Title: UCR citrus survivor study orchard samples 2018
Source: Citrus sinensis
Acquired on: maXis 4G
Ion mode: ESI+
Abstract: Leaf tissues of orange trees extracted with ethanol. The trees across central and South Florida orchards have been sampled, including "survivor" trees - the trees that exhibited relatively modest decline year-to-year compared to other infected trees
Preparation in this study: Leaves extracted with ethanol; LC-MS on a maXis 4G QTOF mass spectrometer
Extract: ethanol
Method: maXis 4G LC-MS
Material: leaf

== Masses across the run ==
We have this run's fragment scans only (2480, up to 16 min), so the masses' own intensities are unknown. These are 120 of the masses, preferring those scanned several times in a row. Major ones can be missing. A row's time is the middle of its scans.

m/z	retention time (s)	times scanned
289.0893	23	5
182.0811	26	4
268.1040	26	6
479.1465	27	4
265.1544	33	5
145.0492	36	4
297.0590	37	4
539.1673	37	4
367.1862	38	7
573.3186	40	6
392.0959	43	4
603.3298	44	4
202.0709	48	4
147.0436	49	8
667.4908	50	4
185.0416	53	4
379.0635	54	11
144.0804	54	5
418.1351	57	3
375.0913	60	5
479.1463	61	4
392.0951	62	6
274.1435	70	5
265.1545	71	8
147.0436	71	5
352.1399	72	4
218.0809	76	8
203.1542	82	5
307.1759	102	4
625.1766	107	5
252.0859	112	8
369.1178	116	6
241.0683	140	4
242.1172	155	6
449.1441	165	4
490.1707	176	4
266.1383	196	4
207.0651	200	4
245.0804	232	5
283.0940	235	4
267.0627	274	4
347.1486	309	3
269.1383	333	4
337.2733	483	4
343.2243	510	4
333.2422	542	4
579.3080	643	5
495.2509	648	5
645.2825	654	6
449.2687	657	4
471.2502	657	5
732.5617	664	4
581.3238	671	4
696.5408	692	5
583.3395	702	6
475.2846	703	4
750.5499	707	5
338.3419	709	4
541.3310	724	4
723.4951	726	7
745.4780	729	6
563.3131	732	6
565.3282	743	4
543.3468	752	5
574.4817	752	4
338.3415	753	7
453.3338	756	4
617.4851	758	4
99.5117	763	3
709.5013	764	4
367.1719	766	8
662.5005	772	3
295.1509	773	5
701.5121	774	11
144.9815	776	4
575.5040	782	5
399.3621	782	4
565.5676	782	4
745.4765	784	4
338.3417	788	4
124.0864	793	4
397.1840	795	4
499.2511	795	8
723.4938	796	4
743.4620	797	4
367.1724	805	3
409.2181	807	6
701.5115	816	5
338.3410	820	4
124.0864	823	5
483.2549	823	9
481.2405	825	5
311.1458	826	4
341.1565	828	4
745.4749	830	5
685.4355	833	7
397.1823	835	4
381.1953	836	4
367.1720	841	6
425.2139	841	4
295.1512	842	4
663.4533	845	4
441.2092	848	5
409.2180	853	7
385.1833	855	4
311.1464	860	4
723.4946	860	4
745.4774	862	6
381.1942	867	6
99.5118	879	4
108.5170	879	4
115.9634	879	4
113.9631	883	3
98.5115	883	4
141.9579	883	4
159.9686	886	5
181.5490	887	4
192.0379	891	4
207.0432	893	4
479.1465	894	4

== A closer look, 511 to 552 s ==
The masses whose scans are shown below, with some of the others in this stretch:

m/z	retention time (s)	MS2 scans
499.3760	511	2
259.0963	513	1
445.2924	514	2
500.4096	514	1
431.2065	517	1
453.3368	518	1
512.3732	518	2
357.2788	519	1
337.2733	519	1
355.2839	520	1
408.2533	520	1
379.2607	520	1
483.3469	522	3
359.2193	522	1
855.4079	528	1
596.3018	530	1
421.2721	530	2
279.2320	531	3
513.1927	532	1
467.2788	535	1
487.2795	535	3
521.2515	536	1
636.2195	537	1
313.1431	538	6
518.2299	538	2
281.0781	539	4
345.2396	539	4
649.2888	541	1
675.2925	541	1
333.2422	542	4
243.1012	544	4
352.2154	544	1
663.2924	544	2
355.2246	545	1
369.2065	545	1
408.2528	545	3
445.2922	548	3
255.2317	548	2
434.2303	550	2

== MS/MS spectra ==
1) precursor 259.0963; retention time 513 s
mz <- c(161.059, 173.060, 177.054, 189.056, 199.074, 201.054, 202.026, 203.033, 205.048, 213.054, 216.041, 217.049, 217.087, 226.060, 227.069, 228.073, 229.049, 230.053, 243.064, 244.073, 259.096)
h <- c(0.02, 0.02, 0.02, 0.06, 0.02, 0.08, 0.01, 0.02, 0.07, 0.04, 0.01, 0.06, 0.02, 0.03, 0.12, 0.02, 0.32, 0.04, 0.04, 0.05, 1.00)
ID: Ion formula C15H15O4+; adduct and structure open. Class: Coumarins and derivatives.
Annotated peaks:
  259.096 = C15H15O4+ (precursor)
  244.073 = C14H12O4+•
  243.064 = C14H11O4+ (loss of CH4)
  229.049 = C13H9O4+ (loss of C2H6)
  227.069 = C14H11O3+ (loss of CH4O)
  217.049 = C12H9O4+ (loss of C3H6)
  213.054 = C13H9O3+ (loss of C2H6O)
  203.033 = C11H7O4+ (loss of C4H8)
  201.054 = C12H9O3+ (loss of C3H6O)
  199.074 = C13H11O2+ (loss of C2H4O2)
  177.054 = C10H9O3+ (loss of C5H6O)
  173.060 = C11H9O2+ (loss of C4H6O2)
  161.059 = C10H9O2+ (loss of C5H6O2)

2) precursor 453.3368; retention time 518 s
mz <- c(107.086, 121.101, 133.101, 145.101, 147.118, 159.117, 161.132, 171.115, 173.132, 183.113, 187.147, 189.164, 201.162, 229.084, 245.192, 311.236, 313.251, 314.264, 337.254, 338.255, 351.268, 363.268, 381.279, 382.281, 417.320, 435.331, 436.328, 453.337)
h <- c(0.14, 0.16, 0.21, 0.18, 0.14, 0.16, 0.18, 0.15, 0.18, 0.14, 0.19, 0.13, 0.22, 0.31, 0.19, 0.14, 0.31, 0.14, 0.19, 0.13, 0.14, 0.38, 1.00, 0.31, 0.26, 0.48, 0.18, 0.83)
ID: Ion formula C30H45O3+; adduct and structure open.
Annotated peaks:
  453.337 = C30H45O3+ (precursor)
  381.279 = C26H37O2+ (loss of C4H8O)
  363.268 = C26H35O+ (loss of C4H10O2)
  351.268 = C25H35O+
  313.251 = C22H33O+
  311.236 = C22H31O+
  229.084 = C14H13O3+
  201.162 = C15H21+
  187.147 = C14H19+
  173.132 = C13H17+
  161.132 = C12H17+
  159.117 = C12H15+
  145.101 = C11H13+
  133.101 = C10H13+
  121.101 = C9H13+
  107.086 = C8H11+

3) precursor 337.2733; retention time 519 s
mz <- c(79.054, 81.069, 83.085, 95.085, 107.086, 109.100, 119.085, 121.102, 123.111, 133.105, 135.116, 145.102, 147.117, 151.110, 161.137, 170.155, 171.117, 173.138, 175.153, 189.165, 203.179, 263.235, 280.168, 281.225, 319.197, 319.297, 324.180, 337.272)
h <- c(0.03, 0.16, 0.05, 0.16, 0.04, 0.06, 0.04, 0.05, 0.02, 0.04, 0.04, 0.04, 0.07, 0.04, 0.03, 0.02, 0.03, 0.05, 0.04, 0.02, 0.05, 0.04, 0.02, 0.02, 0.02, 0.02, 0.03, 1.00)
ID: Ion formula C21H37O3+; adduct and structure open.
Annotated peaks:
  337.272 = C21H37O3+ (precursor)
  263.235 = C18H31O+ (loss of C3H6O2)
  203.179 = C15H23+
  171.117 = C13H15+
  147.117 = C11H15+
  145.102 = C11H13+
  135.116 = C10H15+
  121.102 = C9H13+
  119.085 = C9H11+
  109.100 = C8H13+
  107.086 = C8H11+
  95.085 = C7H11+
  83.085 = C6H11+
  81.069 = C6H9+
  79.054 = C6H7+

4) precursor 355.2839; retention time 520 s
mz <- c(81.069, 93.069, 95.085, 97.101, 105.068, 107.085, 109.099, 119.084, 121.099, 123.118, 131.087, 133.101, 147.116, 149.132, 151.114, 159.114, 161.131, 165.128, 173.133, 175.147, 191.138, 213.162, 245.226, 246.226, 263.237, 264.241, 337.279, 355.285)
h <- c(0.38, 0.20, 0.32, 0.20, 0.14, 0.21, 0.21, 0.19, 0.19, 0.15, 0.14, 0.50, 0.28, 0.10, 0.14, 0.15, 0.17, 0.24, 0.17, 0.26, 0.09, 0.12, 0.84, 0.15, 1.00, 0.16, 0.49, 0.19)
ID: Tentatively the lipid MG 18:2 (C21H38O4, [M+H]+).
Annotated peaks:
  355.285 = C21H39O4+ (precursor)
  263.237 = C18H31O+ (loss of C3H8O3)
  245.226 = C18H29+
  175.147 = C13H19+
  173.133 = C13H17+
  149.132 = C11H17+
  147.116 = C11H15+
  133.101 = C10H13+
  107.085 = C8H11+
  97.101 = C7H13+
  95.085 = C7H11+
  93.069 = C7H9+
  81.069 = C6H9+

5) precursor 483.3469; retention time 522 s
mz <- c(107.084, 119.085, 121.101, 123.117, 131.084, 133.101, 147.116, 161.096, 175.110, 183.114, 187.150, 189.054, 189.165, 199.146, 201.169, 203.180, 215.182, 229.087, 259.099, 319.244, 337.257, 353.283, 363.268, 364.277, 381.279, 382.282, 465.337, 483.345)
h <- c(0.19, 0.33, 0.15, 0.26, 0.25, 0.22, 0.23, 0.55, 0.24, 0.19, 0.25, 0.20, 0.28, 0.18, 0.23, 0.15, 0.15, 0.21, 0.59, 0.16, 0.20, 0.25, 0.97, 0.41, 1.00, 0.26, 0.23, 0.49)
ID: Ion formula C31H47O4+; adduct and structure open.
Annotated peaks:
  483.345 = C31H47O4+ (precursor)
  465.337 = C31H45O3+ (loss of H2O)
  381.279 = C26H37O2+
  363.268 = C26H35O+
  353.283 = C25H37O+
  203.180 = C15H23+
  199.146 = C15H19+
  189.054 = C11H9O3+
  175.110 = C12H15O+
  161.096 = C11H13O+
  147.116 = C11H15+
  133.101 = C10H13+
  123.117 = C9H15+
  121.101 = C9H13+
  119.085 = C9H11+

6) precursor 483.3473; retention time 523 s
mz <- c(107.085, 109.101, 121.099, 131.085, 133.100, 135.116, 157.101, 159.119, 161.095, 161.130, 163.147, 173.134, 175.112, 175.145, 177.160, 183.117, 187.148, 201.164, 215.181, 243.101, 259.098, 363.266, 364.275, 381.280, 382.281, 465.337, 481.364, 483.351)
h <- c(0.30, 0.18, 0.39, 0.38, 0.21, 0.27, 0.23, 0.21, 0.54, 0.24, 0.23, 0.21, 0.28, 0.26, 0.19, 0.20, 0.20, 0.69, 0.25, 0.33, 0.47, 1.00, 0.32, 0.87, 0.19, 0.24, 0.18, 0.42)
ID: Ion formula C31H47O4+; adduct and structure open.
Annotated peaks:
  465.337 = C31H45O3+ (loss of H2O)
  364.275 = C26H36O+•
  363.266 = C26H35O+
  243.101 = C15H15O3+
  201.164 = C15H21+
  187.148 = C14H19+
  183.117 = C14H15+
  175.112 = C12H15O+
  163.147 = C12H19+
  161.095 = C11H13O+
  157.101 = C12H13+
  135.116 = C10H15+
  133.100 = C10H13+
  131.085 = C10H11+
  109.101 = C8H13+
  107.085 = C8H11+

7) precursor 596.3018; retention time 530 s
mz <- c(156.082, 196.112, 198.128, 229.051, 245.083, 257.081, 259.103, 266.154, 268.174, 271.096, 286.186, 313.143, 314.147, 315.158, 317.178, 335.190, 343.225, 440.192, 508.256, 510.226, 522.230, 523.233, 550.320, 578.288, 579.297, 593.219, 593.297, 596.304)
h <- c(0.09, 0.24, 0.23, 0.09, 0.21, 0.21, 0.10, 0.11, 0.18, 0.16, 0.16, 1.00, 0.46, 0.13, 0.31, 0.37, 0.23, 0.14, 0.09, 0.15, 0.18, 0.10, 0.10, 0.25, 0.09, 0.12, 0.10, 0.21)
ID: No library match. No formula scored well. Mass differences fit H2O to 578.288.

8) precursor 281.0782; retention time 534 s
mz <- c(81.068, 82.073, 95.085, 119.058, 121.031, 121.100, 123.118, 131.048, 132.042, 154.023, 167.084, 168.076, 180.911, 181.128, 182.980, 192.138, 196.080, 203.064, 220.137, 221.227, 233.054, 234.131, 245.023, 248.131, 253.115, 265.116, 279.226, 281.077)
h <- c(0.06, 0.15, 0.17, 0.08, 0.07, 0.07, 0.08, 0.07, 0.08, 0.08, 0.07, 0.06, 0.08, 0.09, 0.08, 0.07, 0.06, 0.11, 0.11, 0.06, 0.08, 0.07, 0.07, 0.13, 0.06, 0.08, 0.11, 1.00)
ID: Tentative composition C15H14NaO4+.

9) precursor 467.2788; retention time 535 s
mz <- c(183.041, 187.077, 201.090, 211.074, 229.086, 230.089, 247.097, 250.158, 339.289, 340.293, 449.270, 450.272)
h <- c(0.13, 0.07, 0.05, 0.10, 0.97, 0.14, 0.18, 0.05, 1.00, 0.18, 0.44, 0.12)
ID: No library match. No formula scored well.

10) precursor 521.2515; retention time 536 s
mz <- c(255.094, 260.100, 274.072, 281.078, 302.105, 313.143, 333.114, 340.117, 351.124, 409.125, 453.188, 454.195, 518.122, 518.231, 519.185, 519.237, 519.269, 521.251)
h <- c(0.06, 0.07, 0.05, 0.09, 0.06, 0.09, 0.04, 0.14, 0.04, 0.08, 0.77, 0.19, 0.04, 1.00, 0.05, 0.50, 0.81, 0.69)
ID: Tentative composition C29H38NaO7+. A better scan would help confirm this.

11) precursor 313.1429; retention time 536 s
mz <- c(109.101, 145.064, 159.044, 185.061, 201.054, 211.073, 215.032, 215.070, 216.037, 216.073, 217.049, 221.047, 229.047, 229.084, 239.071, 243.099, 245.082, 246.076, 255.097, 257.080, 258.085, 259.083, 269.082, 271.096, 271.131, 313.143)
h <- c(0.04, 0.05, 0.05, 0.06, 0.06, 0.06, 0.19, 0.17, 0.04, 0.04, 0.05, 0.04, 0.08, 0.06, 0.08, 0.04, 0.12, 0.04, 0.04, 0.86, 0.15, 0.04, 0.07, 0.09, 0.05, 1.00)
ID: Ion formula C19H21O4+; adduct and structure open.
Annotated peaks:
  313.143 = C19H21O4+ (precursor)
  271.131 = C17H19O3+ (loss of C2H2O)
  271.096 = C16H15O4+ (loss of C3H6)
  257.080 = C15H13O4+ (loss of C4H8)
  229.084 = C14H13O3+ (loss of C5H8O)
  217.049 = C12H9O4+ (loss of C7H12)
  215.070 = C13H11O3+ (loss of C6H10O)
  215.032 = C12H7O4+ (loss of C7H14)
  201.054 = C12H9O3+
  159.044 = C10H7O2+
  145.064 = C10H9O+
  109.101 = C8H13+

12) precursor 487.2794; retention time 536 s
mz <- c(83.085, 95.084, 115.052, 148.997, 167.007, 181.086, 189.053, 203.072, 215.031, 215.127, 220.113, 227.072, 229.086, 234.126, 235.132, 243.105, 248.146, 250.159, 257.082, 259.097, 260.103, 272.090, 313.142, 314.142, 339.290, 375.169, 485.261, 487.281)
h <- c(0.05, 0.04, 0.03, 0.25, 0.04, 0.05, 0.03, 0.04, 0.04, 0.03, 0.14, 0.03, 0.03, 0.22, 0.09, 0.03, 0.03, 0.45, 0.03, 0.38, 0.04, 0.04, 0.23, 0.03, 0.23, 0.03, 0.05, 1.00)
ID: Tentative composition C23H45NaO7P+. A better scan would help confirm this.

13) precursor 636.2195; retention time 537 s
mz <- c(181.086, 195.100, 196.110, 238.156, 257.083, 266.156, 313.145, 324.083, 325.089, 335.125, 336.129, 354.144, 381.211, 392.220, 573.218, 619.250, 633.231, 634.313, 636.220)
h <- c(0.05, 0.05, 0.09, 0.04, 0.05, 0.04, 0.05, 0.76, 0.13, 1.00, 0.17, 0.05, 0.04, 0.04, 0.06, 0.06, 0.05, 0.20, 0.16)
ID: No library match. Formula candidates: C30H39NO12P+ 0.09.

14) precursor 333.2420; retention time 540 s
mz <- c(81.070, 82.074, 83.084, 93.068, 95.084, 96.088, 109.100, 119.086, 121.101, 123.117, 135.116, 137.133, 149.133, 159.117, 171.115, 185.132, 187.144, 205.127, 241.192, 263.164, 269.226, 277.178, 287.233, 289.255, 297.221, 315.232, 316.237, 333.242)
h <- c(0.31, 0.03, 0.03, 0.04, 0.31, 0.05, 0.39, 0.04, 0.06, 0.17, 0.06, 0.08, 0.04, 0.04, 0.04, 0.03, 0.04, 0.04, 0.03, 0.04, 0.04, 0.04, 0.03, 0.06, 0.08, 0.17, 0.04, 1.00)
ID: Ion formula C21H33O3+; adduct and structure open.
Annotated peaks:
  333.242 = C21H33O3+ (precursor)
  315.232 = C21H31O2+ (loss of H2O)
  297.221 = C21H29O+ (loss of 2 H2O)
  277.178 = C17H25O3+ (loss of C4H8)
  269.226 = C20H29+ (loss of CH2O2 + H2O)
  263.164 = C16H23O3+ (loss of C5H10)
  185.132 = C14H17+
  171.115 = C13H15+
  159.117 = C12H15+
  149.133 = C11H17+
  135.116 = C10H15+
  123.117 = C9H15+
  121.101 = C9H13+
  119.086 = C9H11+
  109.100 = C8H13+
  95.084 = C7H11+
  83.084 = C6H11+
  81.070 = C6H9+

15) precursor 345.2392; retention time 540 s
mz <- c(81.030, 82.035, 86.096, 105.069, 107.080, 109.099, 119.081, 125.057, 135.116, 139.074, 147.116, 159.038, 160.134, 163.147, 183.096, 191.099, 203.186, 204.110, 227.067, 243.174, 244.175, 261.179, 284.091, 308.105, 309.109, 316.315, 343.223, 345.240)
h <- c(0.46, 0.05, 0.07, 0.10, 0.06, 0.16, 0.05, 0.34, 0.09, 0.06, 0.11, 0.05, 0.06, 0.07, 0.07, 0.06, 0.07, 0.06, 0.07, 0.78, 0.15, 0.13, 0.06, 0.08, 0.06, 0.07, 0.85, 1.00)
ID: Ion formula C20H34NaO3+; adduct and structure open.
Structure candidates for C20H34O3 [M+Na]+, most likely first:
  CC(C)CC(=O)OC1CC(C)(C)C2CCC3(C)CC12CCC3O 0.06
  CC(C)CC(=O)OC1CC2(C)OC(C)(C)C1CC1C(C)CCC12 0.06
  CC1=CCC2(C)CCC(O)(C(C)C)C2C(OC(=O)CC(C)C)C1 0.04
  not listed 0.84
Annotated peaks:
  345.240 = C20H34NaO3+ (precursor)
  243.174 = C17H23O+
  163.147 = C12H19+
  147.116 = C11H15+
  139.074 = C8H11O2+
  135.116 = C10H15+
  125.057 = C5H10NaO2+
  105.069 = C8H9+
  81.030 = C3H6NaO+

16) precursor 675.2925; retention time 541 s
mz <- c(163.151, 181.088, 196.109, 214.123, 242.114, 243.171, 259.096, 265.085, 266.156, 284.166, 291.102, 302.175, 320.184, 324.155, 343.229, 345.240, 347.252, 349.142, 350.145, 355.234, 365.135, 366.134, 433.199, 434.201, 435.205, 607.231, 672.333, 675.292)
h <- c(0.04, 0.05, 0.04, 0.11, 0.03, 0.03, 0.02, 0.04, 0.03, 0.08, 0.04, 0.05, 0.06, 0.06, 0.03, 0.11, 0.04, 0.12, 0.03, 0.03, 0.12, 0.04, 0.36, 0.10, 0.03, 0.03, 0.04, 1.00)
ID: Tentative composition C40H44NaO8+. A better scan would help confirm this.
Annotated peaks:
  675.292 = C40H44NaO8+ (precursor)
  365.135 = C20H22NaO5+
  349.142 = C22H21O4+
  324.155 = C17H24O6+•
  291.102 = C19H15O3+
  265.085 = C17H13O3+
  259.096 = C15H15O4+
  243.171 = C15H24NaO+
  196.109 = C11H16O3+•

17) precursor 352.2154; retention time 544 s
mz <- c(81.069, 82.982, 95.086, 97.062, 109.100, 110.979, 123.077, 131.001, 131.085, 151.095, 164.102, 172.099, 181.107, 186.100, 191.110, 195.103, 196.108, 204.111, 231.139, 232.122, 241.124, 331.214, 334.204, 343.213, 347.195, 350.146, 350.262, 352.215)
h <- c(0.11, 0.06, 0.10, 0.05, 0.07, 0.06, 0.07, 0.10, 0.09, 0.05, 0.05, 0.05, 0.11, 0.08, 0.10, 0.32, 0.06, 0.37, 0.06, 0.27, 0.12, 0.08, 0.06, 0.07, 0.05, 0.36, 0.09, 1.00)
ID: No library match. No formula scored well. Mass differences fit H2O to 334.204. By mass alone: 131.085 C10H11+, 109.100 C8H13+, 95.086 C7H11+, 81.069 C6H9+.

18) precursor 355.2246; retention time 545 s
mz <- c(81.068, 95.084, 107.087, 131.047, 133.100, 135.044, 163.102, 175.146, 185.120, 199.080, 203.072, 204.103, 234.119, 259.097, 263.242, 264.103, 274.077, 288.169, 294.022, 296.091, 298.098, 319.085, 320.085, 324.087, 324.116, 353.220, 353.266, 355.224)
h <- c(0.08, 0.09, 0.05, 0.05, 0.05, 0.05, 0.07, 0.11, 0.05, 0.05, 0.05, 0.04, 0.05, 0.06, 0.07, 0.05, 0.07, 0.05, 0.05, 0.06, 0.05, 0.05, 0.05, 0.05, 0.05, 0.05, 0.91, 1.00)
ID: Ion formula C21H32NaO3+; adduct and structure open. Another ion of the same compound would help confirm this.

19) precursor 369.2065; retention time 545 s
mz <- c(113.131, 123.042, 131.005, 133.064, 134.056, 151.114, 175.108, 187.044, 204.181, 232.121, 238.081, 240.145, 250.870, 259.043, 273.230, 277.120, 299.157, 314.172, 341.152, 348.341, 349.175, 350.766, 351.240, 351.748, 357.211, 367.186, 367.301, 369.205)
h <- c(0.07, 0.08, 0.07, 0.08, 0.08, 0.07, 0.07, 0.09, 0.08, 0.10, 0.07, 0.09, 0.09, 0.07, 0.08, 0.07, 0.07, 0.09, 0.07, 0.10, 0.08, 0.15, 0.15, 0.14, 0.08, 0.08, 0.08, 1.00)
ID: Tentative composition C18H34NaO4S+. Another ion of the same compound would help confirm this.

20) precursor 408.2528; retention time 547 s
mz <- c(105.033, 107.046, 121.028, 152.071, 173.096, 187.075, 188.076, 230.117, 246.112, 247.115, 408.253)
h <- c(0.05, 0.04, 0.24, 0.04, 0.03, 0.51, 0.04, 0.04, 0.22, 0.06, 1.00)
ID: Tentative composition C26H34NO3+. A better scan would help confirm this.
Annotated peaks:
  408.253 = C26H34NO3+ (precursor)
  246.112 = C14H16NO3+
  230.117 = C14H16NO2+
  187.075 = C12H11O2+
  173.096 = C12H13O+
  152.071 = C8H10NO2+
  121.028 = C7H5O2+
  105.033 = C7H5O+

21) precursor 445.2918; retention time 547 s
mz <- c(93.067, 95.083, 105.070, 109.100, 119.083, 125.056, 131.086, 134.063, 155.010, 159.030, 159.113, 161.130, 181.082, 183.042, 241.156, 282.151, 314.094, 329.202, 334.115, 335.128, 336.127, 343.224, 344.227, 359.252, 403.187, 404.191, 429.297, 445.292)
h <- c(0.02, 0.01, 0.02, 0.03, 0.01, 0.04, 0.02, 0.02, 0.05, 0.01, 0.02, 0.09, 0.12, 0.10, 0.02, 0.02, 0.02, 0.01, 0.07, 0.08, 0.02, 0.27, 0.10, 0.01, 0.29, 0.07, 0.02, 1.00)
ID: Likely formula C25H42O5 ([M+Na]+, ion C25H42NaO5+). Class: Prenol lipids.
Annotated peaks:
  445.292 = C25H42NaO5+ (precursor)
  241.156 = C15H22NaO+
  181.082 = C8H14NaO3+
  131.086 = C10H11+
  125.056 = C5H10NaO2+
  109.100 = C8H13+
  105.070 = C8H9+

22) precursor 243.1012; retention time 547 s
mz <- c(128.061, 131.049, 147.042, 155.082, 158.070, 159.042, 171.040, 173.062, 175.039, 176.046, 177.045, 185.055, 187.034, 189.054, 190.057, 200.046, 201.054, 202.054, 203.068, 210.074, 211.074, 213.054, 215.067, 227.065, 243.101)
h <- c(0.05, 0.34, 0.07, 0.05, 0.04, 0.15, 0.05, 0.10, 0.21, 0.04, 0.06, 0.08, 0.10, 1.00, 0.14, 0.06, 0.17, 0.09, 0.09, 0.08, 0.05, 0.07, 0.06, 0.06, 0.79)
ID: Ion formula C15H15O3+; adduct and structure open. A better scan would help confirm this.
Structure candidates, most likely first:
  Meranzin, COc1ccc2ccc(=O)oc2c1CC(O)C(C)(C)O as [M+H-2H2O]+ 0.13
  Auraptenol, C=C(C)C(O)Cc1c(OC)ccc2ccc(=O)oc12 as [M+H-H2O]+ 0.09
  Micromarin F, COc1ccc2ccc(=O)oc2c1CC=C(C)CO as [M+H-H2O]+ 0.09
  7-methoxy-8-[(1Z,3E)-penta-1,3-dienyl]chromen-2-one, CC=CC=Cc1c(OC)ccc2ccc(=O)oc12 as [M+H]+ 0.04
  not listed 0.65
Annotated peaks:
  243.101 = C15H15O3+ (precursor)
  213.054 = C13H9O3+ (loss of C2H6)
  211.074 = C14H11O2+ (loss of CH4O)
  201.054 = C12H9O3+ (loss of C3H6)
  189.054 = C11H9O3+ (loss of C4H6)
  175.039 = C10H7O3+ (loss of C5H8)
  131.049 = C9H7O+

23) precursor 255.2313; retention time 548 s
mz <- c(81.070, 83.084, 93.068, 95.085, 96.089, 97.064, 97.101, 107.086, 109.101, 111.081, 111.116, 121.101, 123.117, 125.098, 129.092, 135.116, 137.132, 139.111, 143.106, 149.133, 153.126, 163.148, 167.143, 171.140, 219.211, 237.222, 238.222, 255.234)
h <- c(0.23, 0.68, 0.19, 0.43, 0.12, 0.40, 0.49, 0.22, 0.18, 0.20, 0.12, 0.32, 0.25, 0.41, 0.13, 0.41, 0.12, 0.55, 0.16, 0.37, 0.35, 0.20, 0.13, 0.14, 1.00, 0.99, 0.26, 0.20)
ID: Ion formula C16H31O2+; adduct and structure open.
Annotated peaks:
  255.234 = C16H31O2+ (precursor)
  219.211 = C16H27+ (loss of 2 H2O)
  167.143 = C11H19O+ (loss of C5H12O)
  153.126 = C10H17O+
  143.106 = C8H15O2+
  139.111 = C9H15O+
  137.132 = C10H17+
  135.116 = C10H15+
  121.101 = C9H13+
  111.116 = C8H15+
  109.101 = C8H13+
  97.101 = C7H13+
  97.064 = C6H9O+
  95.085 = C7H11+
  83.084 = C6H11+
  81.070 = C6H9+

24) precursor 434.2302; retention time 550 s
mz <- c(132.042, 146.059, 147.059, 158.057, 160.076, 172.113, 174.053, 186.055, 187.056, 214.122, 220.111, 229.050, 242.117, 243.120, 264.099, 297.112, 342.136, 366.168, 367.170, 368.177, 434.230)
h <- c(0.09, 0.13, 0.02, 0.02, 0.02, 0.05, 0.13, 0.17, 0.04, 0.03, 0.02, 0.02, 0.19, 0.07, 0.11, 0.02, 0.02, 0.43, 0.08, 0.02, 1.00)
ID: Tentative composition C23H28N7O2+. A better scan would help confirm this.
Structure candidates for C23H27N7O2 [M+H]+, most likely first:
  CC(=O)c1cc2cnc(Nc3ccc(N4CCNCC4)cn3)nc2n(C2CCCC2)c1=O 0.24
  not listed 0.76
Annotated peaks:
  434.230 = C23H28N7O2+ (precursor)
  366.168 = C18H20N7O2+ (loss of C5H8)
  264.099 = C13H10N7+
  242.117 = C15H16NO2+
  220.111 = C16H14N+
  214.122 = C14H16NO+
  186.055 = C11H8NO2+
  174.053 = C8H6N4O+•
  160.076 = C10H10NO+
  146.059 = C9H8NO+
  132.042 = C6H4N4+•

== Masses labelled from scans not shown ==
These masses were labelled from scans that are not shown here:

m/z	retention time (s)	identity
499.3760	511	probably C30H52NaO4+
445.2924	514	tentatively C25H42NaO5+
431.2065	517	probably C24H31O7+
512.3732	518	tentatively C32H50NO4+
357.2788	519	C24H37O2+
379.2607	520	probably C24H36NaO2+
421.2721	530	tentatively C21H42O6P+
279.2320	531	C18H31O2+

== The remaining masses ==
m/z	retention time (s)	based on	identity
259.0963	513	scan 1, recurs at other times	C15H15O4+ (perhaps background, or a peak's tail)
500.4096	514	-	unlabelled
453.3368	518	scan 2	C30H45O3+
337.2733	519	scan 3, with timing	probably [M+H-H2O]+ of the molecule that gives 355.2839 (tentatively MG 18:2)
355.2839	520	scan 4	tentatively MG 18:2, C21H38O4 [M+H]+
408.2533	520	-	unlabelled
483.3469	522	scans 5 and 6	C31H47O4+
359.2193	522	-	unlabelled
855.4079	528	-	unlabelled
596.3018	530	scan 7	unlabelled
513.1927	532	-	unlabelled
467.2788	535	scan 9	unlabelled
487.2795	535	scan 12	tentatively C23H45NaO7P+
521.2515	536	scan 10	tentatively C29H38NaO7+
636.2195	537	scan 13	unlabelled
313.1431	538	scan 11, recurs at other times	C19H21O4+ (perhaps background, or a peak's tail)
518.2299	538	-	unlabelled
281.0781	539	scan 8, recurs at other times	tentatively C15H14NaO4+ (perhaps background, or a peak's tail)
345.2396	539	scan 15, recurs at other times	C20H34NaO3+ (perhaps background, or a peak's tail)
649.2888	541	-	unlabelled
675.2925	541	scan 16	tentatively C40H44NaO8+
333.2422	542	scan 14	C21H33O3+
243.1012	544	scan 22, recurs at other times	probably C15H15O3+ (perhaps background, or a peak's tail)
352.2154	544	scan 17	unlabelled
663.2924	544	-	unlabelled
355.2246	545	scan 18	probably C21H32NaO3+
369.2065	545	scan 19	tentatively C18H34NaO4S+
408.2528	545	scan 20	tentatively C26H34NO3+
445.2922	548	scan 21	probably C25H42O5 [M+Na]+
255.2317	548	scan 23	C16H31O2+
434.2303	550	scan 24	tentatively C23H28N7O2+

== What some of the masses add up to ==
- At 520 s, 2 masses probably come from one molecule, tentatively MG 18:2 (C21H38O4): 355.2839 [M+H]+ and 337.2733 [M+H-H2O]+.